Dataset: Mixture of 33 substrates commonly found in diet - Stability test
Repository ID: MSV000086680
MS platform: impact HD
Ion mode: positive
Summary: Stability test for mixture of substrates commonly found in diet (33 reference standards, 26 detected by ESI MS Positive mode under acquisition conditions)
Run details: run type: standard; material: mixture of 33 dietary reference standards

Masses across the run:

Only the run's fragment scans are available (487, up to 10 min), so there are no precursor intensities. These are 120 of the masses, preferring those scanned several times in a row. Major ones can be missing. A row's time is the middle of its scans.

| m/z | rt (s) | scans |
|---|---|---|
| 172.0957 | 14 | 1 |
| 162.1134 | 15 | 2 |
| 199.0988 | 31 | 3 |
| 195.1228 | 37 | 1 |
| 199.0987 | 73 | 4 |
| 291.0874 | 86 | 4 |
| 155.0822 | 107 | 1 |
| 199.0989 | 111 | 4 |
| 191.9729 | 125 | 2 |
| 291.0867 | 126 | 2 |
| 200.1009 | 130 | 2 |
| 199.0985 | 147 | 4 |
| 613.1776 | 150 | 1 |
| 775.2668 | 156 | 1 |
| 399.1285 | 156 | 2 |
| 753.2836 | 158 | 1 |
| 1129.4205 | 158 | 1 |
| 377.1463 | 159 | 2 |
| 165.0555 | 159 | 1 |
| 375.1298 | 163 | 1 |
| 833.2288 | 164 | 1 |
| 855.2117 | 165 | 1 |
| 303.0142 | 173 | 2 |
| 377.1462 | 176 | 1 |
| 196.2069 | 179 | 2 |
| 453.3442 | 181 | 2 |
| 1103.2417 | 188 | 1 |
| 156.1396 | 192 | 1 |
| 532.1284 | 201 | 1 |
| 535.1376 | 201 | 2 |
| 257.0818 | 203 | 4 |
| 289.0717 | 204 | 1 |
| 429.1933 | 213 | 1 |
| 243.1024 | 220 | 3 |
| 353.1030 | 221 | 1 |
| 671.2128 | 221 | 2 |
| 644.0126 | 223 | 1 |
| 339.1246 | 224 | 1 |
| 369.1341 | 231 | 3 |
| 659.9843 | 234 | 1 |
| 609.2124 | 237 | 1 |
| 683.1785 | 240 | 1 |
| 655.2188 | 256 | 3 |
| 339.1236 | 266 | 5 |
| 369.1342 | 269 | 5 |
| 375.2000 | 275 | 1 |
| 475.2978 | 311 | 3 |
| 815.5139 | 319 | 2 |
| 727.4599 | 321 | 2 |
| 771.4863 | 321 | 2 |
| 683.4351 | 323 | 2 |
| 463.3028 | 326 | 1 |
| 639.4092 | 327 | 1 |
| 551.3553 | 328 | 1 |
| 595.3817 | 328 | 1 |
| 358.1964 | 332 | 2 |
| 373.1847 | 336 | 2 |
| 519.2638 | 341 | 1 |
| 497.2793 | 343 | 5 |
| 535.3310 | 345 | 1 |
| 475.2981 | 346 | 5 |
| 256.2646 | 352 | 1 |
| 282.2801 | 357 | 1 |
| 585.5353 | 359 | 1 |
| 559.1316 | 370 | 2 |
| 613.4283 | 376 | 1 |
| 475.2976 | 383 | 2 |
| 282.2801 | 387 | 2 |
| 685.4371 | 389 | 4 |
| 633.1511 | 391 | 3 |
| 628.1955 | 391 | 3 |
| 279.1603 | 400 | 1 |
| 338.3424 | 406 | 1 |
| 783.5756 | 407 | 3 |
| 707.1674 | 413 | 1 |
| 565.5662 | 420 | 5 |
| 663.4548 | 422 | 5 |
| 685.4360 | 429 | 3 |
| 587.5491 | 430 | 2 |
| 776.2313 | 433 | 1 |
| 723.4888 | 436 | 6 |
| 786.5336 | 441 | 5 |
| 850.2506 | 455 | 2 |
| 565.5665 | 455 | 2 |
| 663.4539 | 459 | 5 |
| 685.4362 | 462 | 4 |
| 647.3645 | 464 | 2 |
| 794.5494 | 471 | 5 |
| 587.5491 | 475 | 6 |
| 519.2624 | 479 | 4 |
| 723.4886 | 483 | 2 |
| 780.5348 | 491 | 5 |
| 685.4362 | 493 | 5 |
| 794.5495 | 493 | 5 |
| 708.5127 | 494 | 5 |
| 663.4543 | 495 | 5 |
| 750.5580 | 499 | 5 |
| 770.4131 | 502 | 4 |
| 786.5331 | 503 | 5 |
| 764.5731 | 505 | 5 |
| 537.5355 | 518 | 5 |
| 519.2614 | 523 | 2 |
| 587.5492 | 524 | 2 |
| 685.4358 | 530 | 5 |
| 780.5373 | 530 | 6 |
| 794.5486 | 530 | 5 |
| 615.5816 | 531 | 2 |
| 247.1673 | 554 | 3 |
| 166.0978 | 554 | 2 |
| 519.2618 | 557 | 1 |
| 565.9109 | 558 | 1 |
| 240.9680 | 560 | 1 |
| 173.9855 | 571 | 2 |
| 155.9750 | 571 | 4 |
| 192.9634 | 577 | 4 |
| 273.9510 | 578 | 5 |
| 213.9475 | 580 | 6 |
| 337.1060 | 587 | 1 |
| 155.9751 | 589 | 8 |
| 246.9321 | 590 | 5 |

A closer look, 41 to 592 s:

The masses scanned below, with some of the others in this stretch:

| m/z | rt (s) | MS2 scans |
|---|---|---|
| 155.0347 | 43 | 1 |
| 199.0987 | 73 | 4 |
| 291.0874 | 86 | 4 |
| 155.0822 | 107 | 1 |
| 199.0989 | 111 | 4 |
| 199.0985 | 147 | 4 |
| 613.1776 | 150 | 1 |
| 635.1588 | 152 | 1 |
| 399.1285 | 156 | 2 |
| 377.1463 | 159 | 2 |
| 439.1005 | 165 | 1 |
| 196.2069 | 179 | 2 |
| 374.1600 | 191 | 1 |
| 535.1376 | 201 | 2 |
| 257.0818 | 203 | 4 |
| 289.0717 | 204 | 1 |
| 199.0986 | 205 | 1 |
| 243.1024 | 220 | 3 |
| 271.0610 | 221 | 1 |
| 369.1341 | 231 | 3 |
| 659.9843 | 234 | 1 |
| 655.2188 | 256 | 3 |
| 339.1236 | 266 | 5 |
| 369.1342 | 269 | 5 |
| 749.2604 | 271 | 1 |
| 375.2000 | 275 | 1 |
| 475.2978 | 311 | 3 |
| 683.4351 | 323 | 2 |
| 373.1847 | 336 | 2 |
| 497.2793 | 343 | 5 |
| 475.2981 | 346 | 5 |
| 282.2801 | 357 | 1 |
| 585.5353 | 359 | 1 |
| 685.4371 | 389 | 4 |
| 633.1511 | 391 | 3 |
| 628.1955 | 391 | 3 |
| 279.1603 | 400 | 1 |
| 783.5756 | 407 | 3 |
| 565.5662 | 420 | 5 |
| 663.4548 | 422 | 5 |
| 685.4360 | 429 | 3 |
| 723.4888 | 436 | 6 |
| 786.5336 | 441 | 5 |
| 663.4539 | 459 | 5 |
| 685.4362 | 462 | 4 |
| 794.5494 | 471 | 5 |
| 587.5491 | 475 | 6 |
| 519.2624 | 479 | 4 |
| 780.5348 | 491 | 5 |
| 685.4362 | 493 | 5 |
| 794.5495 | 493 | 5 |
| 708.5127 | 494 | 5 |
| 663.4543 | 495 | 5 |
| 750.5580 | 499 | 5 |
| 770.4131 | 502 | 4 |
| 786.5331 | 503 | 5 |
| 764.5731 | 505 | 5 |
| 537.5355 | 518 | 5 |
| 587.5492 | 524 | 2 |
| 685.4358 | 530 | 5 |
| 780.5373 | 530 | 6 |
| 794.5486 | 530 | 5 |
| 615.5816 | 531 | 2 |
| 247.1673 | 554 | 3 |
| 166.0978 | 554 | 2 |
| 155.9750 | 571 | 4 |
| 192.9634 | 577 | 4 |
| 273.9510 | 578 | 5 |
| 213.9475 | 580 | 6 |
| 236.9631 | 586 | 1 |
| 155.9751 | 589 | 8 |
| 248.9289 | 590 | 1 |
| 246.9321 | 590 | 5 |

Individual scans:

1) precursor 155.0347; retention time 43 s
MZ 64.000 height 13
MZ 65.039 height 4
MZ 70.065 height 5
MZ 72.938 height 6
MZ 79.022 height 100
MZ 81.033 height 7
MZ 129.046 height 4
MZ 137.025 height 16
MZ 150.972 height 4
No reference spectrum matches. Formula: undetermined. Precursor loses H2O to 137.025.

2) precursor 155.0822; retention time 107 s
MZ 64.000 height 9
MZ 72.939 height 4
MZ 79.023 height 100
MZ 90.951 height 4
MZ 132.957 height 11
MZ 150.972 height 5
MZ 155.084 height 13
C7H11N2O2+; most likely C7H10N2O2 as [M+H]+. No structure assigned. Some main peaks are unassigned, so the spectrum may be mixed.

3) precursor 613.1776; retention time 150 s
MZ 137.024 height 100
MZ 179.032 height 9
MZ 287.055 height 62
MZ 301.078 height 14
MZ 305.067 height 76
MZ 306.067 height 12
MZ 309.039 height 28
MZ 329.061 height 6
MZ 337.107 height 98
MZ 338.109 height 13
C27H33O16+; most likely C27H32O16 as [M+H]+. No structure assigned.
Peak assignments: 137.024 C7H5O3+ | 301.078 C9H17O11+ | 305.067 C15H13O7+ | 309.039 C17H9O6+ | 337.107 C20H17O5+

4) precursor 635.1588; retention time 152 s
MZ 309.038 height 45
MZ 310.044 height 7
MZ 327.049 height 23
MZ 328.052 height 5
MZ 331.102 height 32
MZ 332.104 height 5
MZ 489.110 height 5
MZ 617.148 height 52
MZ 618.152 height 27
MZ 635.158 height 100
Appears at about the same time as scan 3, and together they fit one molecule, C27H32O16, as [M+H]+ there and [M+Na]+ here. That would make the ion C27H32NaO16+.
Peak assignments: 309.038 C15H10NaO6+ | 327.049 C15H12NaO7+ | 331.102 C12H20NaO9+ | 617.148 C27H30NaO15+ loss of H2O | 635.158 C27H32NaO16+ (precursor)

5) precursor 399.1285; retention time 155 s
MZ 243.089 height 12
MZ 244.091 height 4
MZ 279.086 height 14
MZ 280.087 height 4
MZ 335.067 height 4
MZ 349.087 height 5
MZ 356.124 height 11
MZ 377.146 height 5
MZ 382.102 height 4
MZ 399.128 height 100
[M+Na]+ of C17H20N4O6; best candidate, uncertain: Riboflavin, Cc1cc2nc3c(=O)[nH]c(=O)nc-3n(CC(O)C(O)C(O)CO)c2cc1C. Likely class: Pteridines and derivatives.
Peak assignments: 356.124 C16H19N3NaO5+ loss of HNCO | 382.102 C17H17N3NaO6+ loss of NH3 | 399.128 C17H20N4NaO6+ (precursor)
Chance of each structure for C17H20N4O6 [M+Na]+: Riboflavin, Cc1cc2nc3c(=O)[nH]c(=O)nc-3n(CC(O)C(O)C(O)CO)c2cc1C 0.61 | Cc1cc2nc(-c3nnco3)c(=O)n(CC(O)C(O)C(O)CO)c2cc1C 0.13 | Cc1cc(CC(O)C(O)C(O)CO)c2nc3[nH]c(=O)[nH]c(=O)c3nc2c1C 0.09 | Cc1cc2nc3c(=O)[nH]c(=O)[nH]c3nc2cc1CCC(O)C(O)C(O)CO 0.04 | other 0.13

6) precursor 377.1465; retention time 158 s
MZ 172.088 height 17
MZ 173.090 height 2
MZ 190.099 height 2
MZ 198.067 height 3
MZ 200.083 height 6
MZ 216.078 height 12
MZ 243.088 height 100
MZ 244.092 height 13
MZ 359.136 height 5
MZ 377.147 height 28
Comes out with scan 5, and the two masses fit one molecule, C17H20N4O6, as [M+Na]+ there and [M+H]+ here. [M+H]+, C17H20N4O6, C(C(O)C(O)C(O)CO)n1c2nc(=O)[nH]c(=O)c-2nc2cc(C)c(C)cc21, Riboflavin [level 2].
Peak assignments: 172.088 C10H10N3+ | 198.067 C11H8N3O+ | 200.083 C11H10N3O+ | 359.136 C17H19N4O5+ loss of H2O | 377.147 C17H21N4O6+ (precursor)

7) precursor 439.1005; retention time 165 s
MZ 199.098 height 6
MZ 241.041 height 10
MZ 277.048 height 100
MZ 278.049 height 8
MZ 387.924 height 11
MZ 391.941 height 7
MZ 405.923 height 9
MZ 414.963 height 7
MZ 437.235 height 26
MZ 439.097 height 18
C21H20NaO9+; most likely C21H20O9 as [M+Na]+. No structure assigned.
Peak assignments: 199.098 C10H15O4+ | 277.048 C15H10NaO4+
Chance of each structure for C21H20O9 [M+Na]+: Daidzin, O=c1c(-c2ccc(O)cc2)coc2cc(OC3OC(CO)C(O)C(O)C3O)ccc12 0.10 | Cc1cc(O)c2c(c1)C(=O)c1cccc(OC3OC(CO)C(O)C(O)C3O)c1C2=O 0.04 | O=c1cc(-c2ccccc2)oc2cc(OC3OC(CO)C(O)C(O)C3O)cc(O)c12 0.04 | other 0.82

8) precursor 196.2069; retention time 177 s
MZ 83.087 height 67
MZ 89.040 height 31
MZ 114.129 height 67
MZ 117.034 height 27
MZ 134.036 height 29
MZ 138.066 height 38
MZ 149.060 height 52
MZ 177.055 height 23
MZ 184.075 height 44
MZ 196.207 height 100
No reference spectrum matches. Formula: undetermined. Low-mass fragments fit 114.129 C7H16N+, 83.087 C6H11+.

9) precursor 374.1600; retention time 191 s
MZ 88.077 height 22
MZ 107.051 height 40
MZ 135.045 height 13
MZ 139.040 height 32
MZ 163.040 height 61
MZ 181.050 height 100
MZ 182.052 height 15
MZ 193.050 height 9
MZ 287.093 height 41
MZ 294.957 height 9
C20H24NO6+; most likely C20H23NO6 as [M+H]+. No structure assigned.
Peak assignments: 88.077 C4H10NO+ | 107.051 C7H7O+ | 135.045 C8H7O2+ | 139.040 C7H7O3+ | 163.040 C9H7O3+ | 181.050 C9H9O4+ | 193.050 C10H9O4+ | 287.093 C16H15O5+ loss of C4H9NO

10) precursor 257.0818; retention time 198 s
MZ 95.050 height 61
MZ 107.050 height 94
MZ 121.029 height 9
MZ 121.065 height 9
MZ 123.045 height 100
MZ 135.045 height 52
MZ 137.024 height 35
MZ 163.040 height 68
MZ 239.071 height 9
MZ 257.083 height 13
[M+H]+ of Dihydrodaidzein (C15H12O4); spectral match. O=C1c2ccc(O)cc2OCC1c1ccc(O)cc1.
Peak assignments: 95.050 C6H7O+ (piece *c1ccc(O)cc1) | 107.050 C7H7O+ | 121.029 C7H5O2+ | 121.065 C8H9O+ | 123.045 C7H7O2+ | 135.045 C8H7O2+ | 137.024 C7H5O3+ | 163.040 C9H7O3+ (piece *C1COc2cc(O)ccc2C1=O) | 239.071 C15H11O3+ loss of H2O | 257.083 C15H13O4+ (precursor)

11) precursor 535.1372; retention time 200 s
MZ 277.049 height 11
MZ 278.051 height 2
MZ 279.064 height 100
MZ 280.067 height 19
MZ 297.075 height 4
Appears at about the same time as scan 10, and together they fit one molecule, C15H12O4, as [M+H]+ there and [2M+Na]+ here. [2M+Na]+ of C15H12O4, probably Dihydrodaidzein, O=C1c2ccc(O)cc2OCC1c1ccc(O)cc1. Another ion of the same compound would help confirm this.
Peak assignments: 277.049 C15H10NaO4+ | 279.064 C15H12NaO4+

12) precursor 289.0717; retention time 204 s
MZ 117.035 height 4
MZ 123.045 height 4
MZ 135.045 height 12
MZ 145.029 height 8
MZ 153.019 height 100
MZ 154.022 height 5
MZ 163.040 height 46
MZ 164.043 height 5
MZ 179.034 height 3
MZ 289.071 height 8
C15H12O6, seen as [M+H]+. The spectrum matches Eriodictyol, C1(c2ccc(O)c(O)c2)CC(=O)c2c(O)cc(O)cc2O1 (MSI level 2). The spectrum does not separate it from O=C1c2cc(O)cc(O)c2OCC1c1ccc(O)c(O)c1.
Peak assignments: 117.035 C8H5O+ | 123.045 C7H7O2+ | 135.045 C8H7O2+ | 145.029 C9H5O2+ | 153.019 C7H5O4+ | 163.040 C9H7O3+ | 179.034 C9H7O4+ | 289.071 C15H13O6+ (precursor)

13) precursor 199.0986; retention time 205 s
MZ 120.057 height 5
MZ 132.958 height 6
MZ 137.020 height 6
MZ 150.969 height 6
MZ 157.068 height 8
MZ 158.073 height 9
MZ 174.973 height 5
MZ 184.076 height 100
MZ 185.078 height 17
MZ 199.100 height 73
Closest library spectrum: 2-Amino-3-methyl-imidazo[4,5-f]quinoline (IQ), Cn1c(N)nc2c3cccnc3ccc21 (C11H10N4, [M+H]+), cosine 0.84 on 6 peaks; too weak to name it. Candidate ion formulas, none certain: C11H11N4+, score 0.70. If right, neutral C11H10N4, [M+H]+.

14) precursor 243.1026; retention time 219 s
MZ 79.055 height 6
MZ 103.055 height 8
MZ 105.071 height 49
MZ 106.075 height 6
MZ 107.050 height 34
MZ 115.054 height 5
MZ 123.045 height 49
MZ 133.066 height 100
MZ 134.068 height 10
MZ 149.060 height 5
Putatively Equol (C15H14O3, [M+H]+): Oc1ccc(C2COc3cc(O)ccc3C2)cc1 Regioisomers cannot be ruled out by MS2.
Peak assignments: 79.055 C6H7+ | 103.055 C8H7+ | 105.071 C8H9+ | 107.050 C7H7O+ hydroxybenzyl | 115.054 C9H7+ | 123.045 C7H7O2+ | 133.066 C9H9O+ | 149.060 C9H9O2+ (piece *C1COc2cc(O)ccc2C1)

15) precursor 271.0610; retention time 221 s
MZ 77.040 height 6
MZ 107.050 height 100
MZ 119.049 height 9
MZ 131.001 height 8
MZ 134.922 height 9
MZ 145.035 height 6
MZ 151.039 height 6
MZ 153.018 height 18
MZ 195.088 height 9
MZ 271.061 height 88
The ion is C15H11O5+.
Peak assignments: 77.040 C6H5+ | 107.050 C7H7O+ | 119.049 C8H7O+ | 151.039 C8H7O3+ | 271.061 C15H11O5+ (precursor)

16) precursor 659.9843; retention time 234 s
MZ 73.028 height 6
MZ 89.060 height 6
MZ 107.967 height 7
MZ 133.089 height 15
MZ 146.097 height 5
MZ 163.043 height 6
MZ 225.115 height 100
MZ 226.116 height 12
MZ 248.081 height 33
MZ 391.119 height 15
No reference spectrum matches. Formula: undetermined. Low-mass fragments fit 146.097 C10H12N+, 89.060 C4H9O2+.

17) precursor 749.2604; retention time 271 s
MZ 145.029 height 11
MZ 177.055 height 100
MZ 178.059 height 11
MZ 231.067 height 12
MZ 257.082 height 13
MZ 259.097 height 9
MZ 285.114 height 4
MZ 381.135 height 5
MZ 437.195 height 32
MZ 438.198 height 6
Tentative composition C43H41O12+.
Peak assignments: 145.029 C9H5O2+ | 177.055 C10H9O3+ | 231.067 C13H11O4+ | 257.082 C15H13O4+ | 259.097 C15H15O4+ | 285.114 C17H17O4+ | 381.135 C22H21O6+ | 437.195 C33H25O+

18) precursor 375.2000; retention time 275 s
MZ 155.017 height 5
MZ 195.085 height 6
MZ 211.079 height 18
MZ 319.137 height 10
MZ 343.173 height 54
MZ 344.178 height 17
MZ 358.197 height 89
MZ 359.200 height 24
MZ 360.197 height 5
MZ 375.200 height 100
Tentative composition C22H31O3S+.
Peak assignments: 155.017 C7H7O2S+ | 195.085 C11H15OS+ | 211.079 C11H15O2S+ | 319.137 C18H23O3S+ loss of C4H8 | 343.173 C21H27O2S+ loss of CH4O | 358.197 C22H30O2S+• | 375.200 C22H31O3S+ (precursor)
Chance of each structure for C22H30O3S [M+H]+: Cc1cc(S(=O)c2cc(C)c(O)c(C(C)(C)C)c2)cc(C(C)(C)C)c1O 0.24 | Cc1cc(O)c(C(C)(C)C)cc1S(=O)c1cc(C(C)(C)C)c(O)cc1C 0.23 | Cc1cc(O)cc(C(C)(C)C)c1S(=O)c1c(C)cc(O)cc1C(C)(C)C 0.04 | other 0.49

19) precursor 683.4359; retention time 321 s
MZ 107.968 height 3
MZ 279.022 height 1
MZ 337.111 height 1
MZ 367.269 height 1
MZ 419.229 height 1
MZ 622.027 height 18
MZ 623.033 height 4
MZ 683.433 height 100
The ion is C35H64NaO11+. Another ion of the same compound would help confirm this.

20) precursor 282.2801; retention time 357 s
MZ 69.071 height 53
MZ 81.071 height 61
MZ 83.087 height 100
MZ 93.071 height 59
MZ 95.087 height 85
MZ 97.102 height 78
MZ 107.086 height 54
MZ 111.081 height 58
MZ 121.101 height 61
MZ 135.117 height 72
Tentatively the lipid FA 18:1 amide (C18H35NO, [M+H]+).
Peak assignments: 81.071 C6H9+ | 83.087 C6H11+ | 93.071 C7H9+ | 95.087 C7H11+ | 97.102 C7H13+ | 107.086 C8H11+ | 111.081 C7H11O+ | 121.101 C9H13+ | 135.117 C10H15+

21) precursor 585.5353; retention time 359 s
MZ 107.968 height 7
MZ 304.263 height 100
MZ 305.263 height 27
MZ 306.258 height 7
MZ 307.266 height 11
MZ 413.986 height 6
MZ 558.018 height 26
Comes out with scan 20, and together they fit one molecule, C18H35NO, as [M+H]+ there and [2M+Na]+ here. That would make the ion C36H70N2NaO2+.
Peak assignments: 307.266 C20H35O2+

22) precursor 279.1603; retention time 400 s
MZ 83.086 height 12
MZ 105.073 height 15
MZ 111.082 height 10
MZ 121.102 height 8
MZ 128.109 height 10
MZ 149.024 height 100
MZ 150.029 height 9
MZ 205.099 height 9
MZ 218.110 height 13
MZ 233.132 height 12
C16H23O4+; most likely C16H22O4 as [M+H]+. No structure assigned.
Peak assignments: 83.086 C6H11+ | 121.102 C9H13+ | 149.024 C8H5O3+

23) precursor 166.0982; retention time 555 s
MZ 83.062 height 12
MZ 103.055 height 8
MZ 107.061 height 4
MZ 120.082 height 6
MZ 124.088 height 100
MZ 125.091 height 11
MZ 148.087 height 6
C8H12N3O+; most likely C8H11N3O as [M+H]+. No structure assigned. Likely class: Organonitrogen compounds.
Peak assignments: 107.061 C6H7N2+ loss of C2H5NO | 124.088 C6H10N3+ loss of C2H2O | 148.087 C8H10N3+ loss of H2O
Chance of each structure for C8H11N3O [M+H]+: N-(4,6-dimethylpyrimidin-2-yl)acetamide, CC(=O)Nc1nc(C)cc(C)n1 0.05 | N-(2,5-dimethylpyrimidin-4-yl)acetamide, CC(=O)Nc1nc(C)ncc1C (in silico) 0.05 | other 0.90

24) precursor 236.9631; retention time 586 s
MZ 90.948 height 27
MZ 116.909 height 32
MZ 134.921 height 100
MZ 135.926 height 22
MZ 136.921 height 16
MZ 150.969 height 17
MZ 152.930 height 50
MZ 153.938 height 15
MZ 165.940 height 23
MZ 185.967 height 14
Likely inorganic or metal-containing ion.

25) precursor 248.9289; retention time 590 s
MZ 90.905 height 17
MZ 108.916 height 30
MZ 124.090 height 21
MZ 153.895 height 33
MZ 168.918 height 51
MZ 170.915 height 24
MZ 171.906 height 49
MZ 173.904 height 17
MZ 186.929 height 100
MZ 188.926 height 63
Likely inorganic or metal-containing ion.

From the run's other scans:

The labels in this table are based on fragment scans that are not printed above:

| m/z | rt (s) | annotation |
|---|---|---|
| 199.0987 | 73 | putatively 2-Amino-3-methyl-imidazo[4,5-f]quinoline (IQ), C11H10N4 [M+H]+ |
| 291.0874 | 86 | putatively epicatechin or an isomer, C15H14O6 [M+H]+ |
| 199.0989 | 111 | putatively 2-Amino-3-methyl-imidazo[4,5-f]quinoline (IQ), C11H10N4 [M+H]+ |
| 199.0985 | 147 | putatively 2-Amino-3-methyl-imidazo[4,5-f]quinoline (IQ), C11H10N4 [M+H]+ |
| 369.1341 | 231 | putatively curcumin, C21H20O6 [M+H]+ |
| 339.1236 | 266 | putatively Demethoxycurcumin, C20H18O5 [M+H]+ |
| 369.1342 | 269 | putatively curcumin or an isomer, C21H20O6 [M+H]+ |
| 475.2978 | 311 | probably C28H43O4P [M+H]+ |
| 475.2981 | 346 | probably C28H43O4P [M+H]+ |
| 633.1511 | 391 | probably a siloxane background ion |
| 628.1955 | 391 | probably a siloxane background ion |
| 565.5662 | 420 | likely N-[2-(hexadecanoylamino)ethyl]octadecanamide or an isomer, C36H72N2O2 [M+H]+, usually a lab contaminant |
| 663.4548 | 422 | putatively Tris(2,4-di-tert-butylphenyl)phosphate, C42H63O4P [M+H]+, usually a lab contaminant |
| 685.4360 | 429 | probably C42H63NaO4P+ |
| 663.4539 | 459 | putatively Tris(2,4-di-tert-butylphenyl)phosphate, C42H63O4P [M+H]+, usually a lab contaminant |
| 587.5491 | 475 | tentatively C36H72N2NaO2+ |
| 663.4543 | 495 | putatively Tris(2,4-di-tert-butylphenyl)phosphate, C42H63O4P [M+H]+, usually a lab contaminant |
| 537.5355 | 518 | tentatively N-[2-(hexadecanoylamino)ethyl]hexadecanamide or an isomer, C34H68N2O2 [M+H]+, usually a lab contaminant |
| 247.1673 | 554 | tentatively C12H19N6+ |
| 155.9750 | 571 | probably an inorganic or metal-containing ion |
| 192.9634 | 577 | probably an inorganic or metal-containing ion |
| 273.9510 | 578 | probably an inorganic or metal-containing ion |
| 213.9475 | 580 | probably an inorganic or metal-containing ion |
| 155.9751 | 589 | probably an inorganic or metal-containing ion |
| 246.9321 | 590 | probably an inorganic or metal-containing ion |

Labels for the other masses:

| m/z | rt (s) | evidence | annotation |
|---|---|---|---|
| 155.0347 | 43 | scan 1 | not assigned |
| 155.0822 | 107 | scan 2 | probably C7H10N2O2 [M+H]+ (the spectrum may be mixed) |
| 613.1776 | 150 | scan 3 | probably C27H32O16 [M+H]+ |
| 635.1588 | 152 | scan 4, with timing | probably [M+Na]+ of the molecule that gives 613.1776 (C27H32O16) |
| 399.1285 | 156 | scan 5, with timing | probably [M+Na]+ of the molecule that gives 377.1463 (putatively Riboflavin) |
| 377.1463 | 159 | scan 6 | putatively Riboflavin, C17H20N4O6 [M+H]+ |
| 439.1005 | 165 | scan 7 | probably C21H20O9 [M+Na]+ |
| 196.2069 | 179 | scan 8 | not assigned |
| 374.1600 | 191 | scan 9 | probably C20H23NO6 [M+H]+ |
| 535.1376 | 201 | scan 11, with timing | probably [2M+Na]+ of the molecule that gives 257.0818 (putatively Dihydrodaidzein) |
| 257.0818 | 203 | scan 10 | putatively Dihydrodaidzein, C15H12O4 [M+H]+ |
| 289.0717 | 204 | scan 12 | putatively Eriodictyol or an isomer, C15H12O6 [M+H]+ |
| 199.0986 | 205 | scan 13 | not assigned |
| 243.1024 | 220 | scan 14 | putatively Equol, C15H14O3 [M+H]+ |
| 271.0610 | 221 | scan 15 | C15H11O5+ |
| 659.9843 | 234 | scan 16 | not assigned |
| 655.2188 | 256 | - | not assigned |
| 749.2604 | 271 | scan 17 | tentatively C43H41O12+ |
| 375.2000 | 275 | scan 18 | tentatively C22H31O3S+ |
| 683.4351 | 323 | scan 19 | probably C35H64NaO11+, in a PEG-type series, so probably a contaminant |
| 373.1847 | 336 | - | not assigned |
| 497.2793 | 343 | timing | probably [M+Na]+ of the molecule that gives 475.2981 (C28H43O4P) |
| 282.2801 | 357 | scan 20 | tentatively FA 18:1 amide, C18H35NO [M+H]+, usually a lab contaminant |
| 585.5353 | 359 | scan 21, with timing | probably [2M+Na]+ of the molecule that gives 282.2801 (tentatively FA 18:1 amide), usually a lab contaminant |
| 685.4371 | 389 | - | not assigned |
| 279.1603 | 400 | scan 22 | probably C16H22O4 [M+H]+ |
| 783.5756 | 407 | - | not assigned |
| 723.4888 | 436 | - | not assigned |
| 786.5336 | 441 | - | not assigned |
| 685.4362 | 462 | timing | probably [M+Na]+ of the molecule that gives 663.4539 (putatively Tris(2,4-di-tert-butylphenyl)phosphate), usually a lab contaminant |
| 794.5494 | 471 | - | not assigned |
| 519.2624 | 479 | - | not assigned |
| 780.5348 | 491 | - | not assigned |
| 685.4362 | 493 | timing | probably [M+Na]+ of the molecule that gives 663.4543 (putatively Tris(2,4-di-tert-butylphenyl)phosphate), usually a lab contaminant |
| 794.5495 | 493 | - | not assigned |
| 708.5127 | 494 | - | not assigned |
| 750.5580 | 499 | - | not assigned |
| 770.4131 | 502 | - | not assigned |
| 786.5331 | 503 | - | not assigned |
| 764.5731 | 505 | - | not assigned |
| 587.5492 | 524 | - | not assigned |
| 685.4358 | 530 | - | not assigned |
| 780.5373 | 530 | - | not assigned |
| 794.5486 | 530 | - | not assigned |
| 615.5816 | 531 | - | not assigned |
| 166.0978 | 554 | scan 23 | probably C8H11N3O [M+H]+ |
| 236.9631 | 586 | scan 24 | probably an inorganic or metal-containing ion |
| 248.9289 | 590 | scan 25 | probably an inorganic or metal-containing ion |

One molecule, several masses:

- At 150 s, 2 masses probably come from one molecule, C27H32O16: 613.1776 [M+H]+ and 635.1588 [M+Na]+.
- At 159 s, 2 masses probably come from one molecule, putatively Riboflavin (C17H20N4O6): 377.1463 [M+H]+ and 399.1285 [M+Na]+.
- At 203 s, 2 masses probably come from one molecule, putatively Dihydrodaidzein (C15H12O4): 257.0818 [M+H]+ and 535.1376 [2M+Na]+.
- At 346 s, 2 masses probably come from one molecule, C28H43O4P: 475.2981 [M+H]+ and 497.2793 [M+Na]+.
- At 357 s, 2 masses probably come from one molecule, tentatively FA 18:1 amide (C18H35NO), usually a lab contaminant: 282.2801 [M+H]+ and 585.5353 [2M+Na]+.
- At 459 s, 2 masses probably come from one molecule, putatively Tris(2,4-di-tert-butylphenyl)phosphate (C42H63O4P), usually a lab contaminant: 663.4539 [M+H]+ and 685.4362 [M+Na]+.
- At 495 s, 2 masses probably come from one molecule, putatively Tris(2,4-di-tert-butylphenyl)phosphate (C42H63O4P), usually a lab contaminant: 663.4543 [M+H]+ and 685.4362 [M+Na]+.